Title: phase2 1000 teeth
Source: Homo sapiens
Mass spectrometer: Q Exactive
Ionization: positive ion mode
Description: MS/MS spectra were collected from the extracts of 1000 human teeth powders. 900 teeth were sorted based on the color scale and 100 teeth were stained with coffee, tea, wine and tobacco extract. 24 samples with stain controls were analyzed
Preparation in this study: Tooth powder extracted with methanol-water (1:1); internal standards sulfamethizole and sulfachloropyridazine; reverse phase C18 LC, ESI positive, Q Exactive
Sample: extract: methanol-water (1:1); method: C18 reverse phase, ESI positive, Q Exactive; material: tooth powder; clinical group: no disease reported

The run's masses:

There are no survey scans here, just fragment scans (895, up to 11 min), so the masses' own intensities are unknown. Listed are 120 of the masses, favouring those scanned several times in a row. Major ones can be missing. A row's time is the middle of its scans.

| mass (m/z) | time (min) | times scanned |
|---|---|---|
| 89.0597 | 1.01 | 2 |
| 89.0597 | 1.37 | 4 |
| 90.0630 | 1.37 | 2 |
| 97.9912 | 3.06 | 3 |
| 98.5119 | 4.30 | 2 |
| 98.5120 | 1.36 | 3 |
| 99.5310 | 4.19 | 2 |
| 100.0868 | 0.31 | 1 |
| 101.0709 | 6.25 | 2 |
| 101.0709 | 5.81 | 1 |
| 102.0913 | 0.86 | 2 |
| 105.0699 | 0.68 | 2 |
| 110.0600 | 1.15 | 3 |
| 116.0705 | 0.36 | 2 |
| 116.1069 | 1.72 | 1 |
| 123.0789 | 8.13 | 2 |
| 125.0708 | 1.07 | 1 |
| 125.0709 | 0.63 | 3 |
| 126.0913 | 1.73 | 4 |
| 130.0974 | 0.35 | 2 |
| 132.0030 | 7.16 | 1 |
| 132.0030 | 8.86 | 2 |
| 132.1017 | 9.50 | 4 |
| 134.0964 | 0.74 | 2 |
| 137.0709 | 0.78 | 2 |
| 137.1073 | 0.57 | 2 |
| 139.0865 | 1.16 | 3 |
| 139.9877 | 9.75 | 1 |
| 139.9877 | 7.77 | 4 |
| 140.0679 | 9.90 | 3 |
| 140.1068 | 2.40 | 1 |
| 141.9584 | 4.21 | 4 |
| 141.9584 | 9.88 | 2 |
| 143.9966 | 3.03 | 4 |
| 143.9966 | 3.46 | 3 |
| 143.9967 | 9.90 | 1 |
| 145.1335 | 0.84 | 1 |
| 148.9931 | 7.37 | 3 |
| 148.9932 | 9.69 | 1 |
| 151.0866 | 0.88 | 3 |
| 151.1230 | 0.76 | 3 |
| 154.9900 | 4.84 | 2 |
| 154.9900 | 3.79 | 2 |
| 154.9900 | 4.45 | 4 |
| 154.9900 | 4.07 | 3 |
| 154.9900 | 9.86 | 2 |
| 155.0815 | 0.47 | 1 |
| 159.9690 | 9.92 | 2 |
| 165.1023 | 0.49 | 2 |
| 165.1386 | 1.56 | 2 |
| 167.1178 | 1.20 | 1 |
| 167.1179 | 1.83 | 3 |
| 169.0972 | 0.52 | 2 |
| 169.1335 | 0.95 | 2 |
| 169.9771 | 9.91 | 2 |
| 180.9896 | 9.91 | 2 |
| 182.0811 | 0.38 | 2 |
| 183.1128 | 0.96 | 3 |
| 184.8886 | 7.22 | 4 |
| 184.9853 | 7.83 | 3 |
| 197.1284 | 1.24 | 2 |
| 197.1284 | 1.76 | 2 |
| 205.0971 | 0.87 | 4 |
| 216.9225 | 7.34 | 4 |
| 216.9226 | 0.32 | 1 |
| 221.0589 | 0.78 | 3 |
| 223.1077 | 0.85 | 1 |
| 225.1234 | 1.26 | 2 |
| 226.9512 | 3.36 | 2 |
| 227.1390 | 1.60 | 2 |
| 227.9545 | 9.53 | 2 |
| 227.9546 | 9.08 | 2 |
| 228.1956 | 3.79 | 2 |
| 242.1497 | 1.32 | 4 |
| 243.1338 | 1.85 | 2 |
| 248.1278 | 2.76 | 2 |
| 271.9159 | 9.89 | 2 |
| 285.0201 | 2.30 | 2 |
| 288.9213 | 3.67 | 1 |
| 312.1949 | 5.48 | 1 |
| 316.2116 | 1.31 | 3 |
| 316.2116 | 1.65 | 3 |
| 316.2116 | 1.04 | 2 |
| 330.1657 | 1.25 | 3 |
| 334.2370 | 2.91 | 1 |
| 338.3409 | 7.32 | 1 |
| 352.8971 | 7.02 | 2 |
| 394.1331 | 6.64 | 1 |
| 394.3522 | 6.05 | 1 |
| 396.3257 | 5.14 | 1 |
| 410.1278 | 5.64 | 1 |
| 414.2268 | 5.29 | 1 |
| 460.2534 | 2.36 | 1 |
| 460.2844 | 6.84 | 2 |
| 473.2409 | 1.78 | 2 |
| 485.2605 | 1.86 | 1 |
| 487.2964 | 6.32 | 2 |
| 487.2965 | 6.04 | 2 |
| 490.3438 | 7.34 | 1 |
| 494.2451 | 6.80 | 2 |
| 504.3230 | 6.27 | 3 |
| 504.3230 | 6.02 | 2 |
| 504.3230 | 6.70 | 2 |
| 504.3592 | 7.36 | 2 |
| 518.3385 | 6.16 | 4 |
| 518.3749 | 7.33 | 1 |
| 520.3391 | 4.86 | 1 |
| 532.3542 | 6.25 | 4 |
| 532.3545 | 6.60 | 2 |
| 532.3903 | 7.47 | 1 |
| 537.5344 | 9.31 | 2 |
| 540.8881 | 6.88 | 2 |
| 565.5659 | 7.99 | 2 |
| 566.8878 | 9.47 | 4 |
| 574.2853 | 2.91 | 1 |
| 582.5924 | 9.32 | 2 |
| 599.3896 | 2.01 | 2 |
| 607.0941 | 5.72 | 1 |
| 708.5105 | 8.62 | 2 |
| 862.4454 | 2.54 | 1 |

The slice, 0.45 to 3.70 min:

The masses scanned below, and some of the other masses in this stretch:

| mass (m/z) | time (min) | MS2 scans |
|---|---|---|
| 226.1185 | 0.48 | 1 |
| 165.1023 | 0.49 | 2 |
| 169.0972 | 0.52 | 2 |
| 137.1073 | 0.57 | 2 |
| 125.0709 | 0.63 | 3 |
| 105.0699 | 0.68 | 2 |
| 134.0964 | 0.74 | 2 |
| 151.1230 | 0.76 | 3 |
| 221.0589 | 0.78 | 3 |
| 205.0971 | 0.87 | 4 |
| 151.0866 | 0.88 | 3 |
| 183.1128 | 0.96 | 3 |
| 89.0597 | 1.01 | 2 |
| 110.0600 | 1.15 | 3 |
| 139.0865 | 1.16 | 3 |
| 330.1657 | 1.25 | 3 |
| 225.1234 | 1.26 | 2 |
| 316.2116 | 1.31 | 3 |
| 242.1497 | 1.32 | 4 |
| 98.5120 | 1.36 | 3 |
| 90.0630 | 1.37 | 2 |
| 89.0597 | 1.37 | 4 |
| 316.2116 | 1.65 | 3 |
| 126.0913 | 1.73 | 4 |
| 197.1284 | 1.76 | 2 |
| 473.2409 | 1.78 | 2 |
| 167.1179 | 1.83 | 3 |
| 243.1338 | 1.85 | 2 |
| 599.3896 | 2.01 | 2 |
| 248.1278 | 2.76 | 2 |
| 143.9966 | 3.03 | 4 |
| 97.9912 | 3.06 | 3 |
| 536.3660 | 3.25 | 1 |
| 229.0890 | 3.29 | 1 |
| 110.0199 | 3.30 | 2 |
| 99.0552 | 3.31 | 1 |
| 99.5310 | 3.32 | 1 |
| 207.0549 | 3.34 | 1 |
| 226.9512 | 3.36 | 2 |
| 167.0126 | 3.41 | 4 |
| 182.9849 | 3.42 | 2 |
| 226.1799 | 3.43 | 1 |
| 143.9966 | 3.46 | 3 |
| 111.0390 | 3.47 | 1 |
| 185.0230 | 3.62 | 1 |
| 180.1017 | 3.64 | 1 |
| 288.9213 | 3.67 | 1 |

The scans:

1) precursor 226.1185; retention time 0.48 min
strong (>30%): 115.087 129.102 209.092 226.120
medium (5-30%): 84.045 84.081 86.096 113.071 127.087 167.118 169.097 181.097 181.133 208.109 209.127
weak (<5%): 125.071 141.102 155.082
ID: C10H16N3O3+; most likely C10H15N3O3 as [M+H]+. No structure assigned. Likely class: Carboxylic acids and derivatives.
Candidates for C10H15N3O3 [M+H]+, with the chance of each:
8% NC(=O)C1CCCN1C(=O)C1CCC(=O)N1
4% 5-oxo-N-(2-oxopiperidin-3-yl)pyrrolidine-2-carboxamide, O=C1CCC(C(=O)NC2CCCNC2=O)N1
88% other
Peak assignments:
84.045 = C4H6NO+ (C6H10N2O2 lost)
84.081 = C5H10N+ (C5H6N2O3 lost)
86.096 = C5H12N+ (C5H4N2O3 lost)
113.071 = C5H9N2O+ (C5H7NO2 lost)
115.087 = C5H11N2O+ (C5H5NO2 lost)
125.071 = C6H9N2O+ (C4H7NO2 lost)
127.087 = C6H11N2O+ (C4H5NO2 lost)
129.102 = C6H13N2O+ (C4H3NO2 lost)
141.102 = C7H13N2O+ (C3H3NO2 lost)
155.082 = C7H11N2O2+ (C3H5NO lost)
167.118 = C9H15N2O+ (CHNO2 lost)
169.097 = C8H13N2O2+ (C2H3NO lost)
181.097 = C9H13N2O2+ (CH3NO lost)
208.109 = C10H14N3O2+ (H2O lost)
209.092 = C10H13N2O3+ (NH3 lost)
226.120 = C10H16N3O3+ (precursor)

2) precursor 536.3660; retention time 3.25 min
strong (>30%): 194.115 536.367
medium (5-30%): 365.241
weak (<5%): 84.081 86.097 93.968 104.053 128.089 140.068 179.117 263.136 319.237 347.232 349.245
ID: Ion formula probably C27H51N3NaO6+.
Peak assignments:
179.117 = C10H15N2O+
194.115 = C9H17NNaO2+
347.232 = C18H32N2NaO3+ (C9H19NO3 lost)
349.245 = C18H34N2NaO3+ (C9H17NO3 lost)
365.241 = C18H34N2NaO4+ (C9H17NO2 lost)
536.367 = C27H51N3NaO6+ (precursor)

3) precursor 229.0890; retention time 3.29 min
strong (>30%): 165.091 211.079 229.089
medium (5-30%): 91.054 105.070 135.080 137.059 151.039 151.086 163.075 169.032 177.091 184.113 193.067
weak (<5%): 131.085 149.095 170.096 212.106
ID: Ion formula probably C11H17O3S+.
Peak assignments:
91.054 = C7H7+ (C4H10O3S lost)
105.070 = C8H9+ (C3H8O3S lost)
131.085 = C10H11+
135.080 = C9H11O+ (C2H6O2S lost)
137.059 = C8H9O2+ (C3H8OS lost)
151.039 = C8H7O3+
163.075 = C10H11O2+
165.091 = C10H13O2+ (CH4OS lost)
169.032 = C8H9O2S+ (C3H8O lost)
177.091 = C11H13O2+
193.067 = C11H13OS+ (2 H2O lost)
211.079 = C11H15O2S+ (H2O lost)
229.089 = C11H17O3S+ (precursor)

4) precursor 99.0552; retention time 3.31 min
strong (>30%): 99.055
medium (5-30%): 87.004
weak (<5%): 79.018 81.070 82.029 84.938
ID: The ion is C4H7N2O+. This scan alone may not settle the call.

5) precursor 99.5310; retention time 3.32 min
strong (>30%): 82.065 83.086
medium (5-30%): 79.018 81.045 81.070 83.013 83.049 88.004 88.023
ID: Unassigned.

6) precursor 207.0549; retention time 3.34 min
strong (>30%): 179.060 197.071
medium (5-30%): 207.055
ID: Likely phenazine-1-carboxylic acid, O=C(O)c1cccc2nc3ccccc3nc12 (C13H8N2O2, [M+H-H2O]+).
Candidates for C13H8N2O2 [M+H-H2O]+, with the chance of each:
88% phenazine-1-carboxylic acid, O=C(O)c1cccc2nc3ccccc3nc12
12% other
Peak assignments:
179.060 = C12H7N2+ (CO lost)
207.055 = C13H7N2O+ (precursor)

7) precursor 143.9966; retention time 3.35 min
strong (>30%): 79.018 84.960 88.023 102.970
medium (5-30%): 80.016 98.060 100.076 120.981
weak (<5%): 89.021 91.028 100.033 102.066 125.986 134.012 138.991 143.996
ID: Likely calcium adduct ion: CaC3H6NO3+.

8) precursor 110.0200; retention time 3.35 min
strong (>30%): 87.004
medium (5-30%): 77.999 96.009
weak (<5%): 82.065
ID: Likely inorganic or metal-containing ion.

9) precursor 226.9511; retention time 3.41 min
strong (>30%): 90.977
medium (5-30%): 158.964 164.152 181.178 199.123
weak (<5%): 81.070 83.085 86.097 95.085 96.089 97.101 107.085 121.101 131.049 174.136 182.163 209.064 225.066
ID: Likely salt cluster ion. This scan alone may not settle the call.

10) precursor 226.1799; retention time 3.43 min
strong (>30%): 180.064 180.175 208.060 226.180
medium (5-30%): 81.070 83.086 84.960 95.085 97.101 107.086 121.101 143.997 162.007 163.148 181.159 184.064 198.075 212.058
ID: The ion is C13H24NO2+. This scan alone may not settle the call.

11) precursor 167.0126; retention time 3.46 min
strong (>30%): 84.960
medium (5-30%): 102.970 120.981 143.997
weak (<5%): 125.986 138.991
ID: Likely inorganic or metal-containing ion.

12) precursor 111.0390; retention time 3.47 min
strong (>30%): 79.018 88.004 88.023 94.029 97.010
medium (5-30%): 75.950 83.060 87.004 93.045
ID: No annotation.

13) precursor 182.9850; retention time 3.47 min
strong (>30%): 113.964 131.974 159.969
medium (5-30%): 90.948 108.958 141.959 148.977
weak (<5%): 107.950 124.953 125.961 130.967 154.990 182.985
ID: Likely inorganic or metal-containing ion.

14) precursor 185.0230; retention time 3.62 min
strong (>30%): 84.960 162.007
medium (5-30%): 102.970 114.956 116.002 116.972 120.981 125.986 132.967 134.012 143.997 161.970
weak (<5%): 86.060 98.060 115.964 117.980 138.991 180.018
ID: Likely calcium adduct ion: CaC5H9N2O3+.

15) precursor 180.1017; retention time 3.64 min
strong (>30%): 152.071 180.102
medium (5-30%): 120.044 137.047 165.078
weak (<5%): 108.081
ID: Tentatively ethyl 4-(methylamino)benzoate, CCOC(=O)c1ccc(NC)cc1 (C10H13NO2, [M+H]+). Likely class: Benzene and substituted derivatives.
Candidates for C10H13NO2 [M+H]+, with the chance of each:
54% ethyl 4-(methylamino)benzoate, CCOC(=O)c1ccc(NC)cc1
46% other
Peak assignments:
120.044 = C7H6NO+ (C3H8O lost)
137.047 = C7H7NO2+•
152.071 = C8H10NO2+ (C2H4 lost)
165.078 = C9H11NO2+•
180.102 = C10H14NO2+ (precursor)

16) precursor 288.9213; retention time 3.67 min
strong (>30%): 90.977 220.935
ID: Likely inorganic or metal-containing ion. This scan alone may not settle the call.

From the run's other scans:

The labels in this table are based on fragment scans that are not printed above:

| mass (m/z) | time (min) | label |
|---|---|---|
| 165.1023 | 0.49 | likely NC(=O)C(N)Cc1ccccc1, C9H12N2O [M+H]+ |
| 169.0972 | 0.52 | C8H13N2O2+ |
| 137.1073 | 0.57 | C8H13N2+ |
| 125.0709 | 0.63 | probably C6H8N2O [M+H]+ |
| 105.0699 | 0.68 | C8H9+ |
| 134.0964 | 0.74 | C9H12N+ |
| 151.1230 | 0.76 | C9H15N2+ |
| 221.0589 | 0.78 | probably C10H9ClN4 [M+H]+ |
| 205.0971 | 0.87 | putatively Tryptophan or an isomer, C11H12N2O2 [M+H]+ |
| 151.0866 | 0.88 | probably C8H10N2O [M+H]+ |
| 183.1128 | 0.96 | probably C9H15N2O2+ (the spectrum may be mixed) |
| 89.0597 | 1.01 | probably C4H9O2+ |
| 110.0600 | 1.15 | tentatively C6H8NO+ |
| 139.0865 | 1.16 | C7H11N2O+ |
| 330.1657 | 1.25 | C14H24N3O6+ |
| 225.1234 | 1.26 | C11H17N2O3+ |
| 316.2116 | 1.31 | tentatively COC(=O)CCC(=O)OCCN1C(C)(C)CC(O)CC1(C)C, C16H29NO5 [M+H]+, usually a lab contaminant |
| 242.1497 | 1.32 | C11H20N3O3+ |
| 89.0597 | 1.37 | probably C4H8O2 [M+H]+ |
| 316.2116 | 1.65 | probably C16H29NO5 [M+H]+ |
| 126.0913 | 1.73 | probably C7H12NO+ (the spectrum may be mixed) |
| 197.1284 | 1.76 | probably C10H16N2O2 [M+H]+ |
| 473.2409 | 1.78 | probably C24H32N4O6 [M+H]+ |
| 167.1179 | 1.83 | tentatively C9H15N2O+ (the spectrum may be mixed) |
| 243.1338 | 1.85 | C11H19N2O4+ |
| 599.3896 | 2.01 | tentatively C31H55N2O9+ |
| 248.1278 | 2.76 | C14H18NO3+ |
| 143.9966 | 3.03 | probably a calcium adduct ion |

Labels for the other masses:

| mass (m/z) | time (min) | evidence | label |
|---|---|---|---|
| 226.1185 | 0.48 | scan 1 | probably C10H15N3O3 [M+H]+ |
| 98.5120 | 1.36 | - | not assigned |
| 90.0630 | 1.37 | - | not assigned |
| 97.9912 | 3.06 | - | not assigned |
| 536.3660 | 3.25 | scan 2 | tentatively C27H51N3NaO6+ |
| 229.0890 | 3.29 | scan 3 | tentatively C11H17O3S+ |
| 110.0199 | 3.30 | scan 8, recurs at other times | probably an inorganic or metal-containing ion (perhaps background, or a peak's tail) |
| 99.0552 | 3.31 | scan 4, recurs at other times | probably C4H7N2O+ (perhaps background, or a peak's tail) |
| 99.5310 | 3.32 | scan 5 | not assigned |
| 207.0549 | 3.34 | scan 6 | likely phenazine-1-carboxylic acid, C13H8N2O2 [M+H-H2O]+ |
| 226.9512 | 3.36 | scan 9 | probably a salt cluster ion |
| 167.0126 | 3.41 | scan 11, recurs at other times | probably an inorganic or metal-containing ion (perhaps background, or a peak's tail) |
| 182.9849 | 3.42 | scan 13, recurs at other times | probably an inorganic or metal-containing ion (perhaps background, or a peak's tail) |
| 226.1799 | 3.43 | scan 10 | probably C13H24NO2+ |
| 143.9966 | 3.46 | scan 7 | probably a calcium adduct ion |
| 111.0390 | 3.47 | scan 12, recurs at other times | not assigned (perhaps background, or a peak's tail) |
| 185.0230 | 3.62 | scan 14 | probably a calcium adduct ion |
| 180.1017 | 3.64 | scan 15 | tentatively ethyl 4-(methylamino)benzoate, C10H13NO2 [M+H]+ |
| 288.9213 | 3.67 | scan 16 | probably an inorganic or metal-containing ion |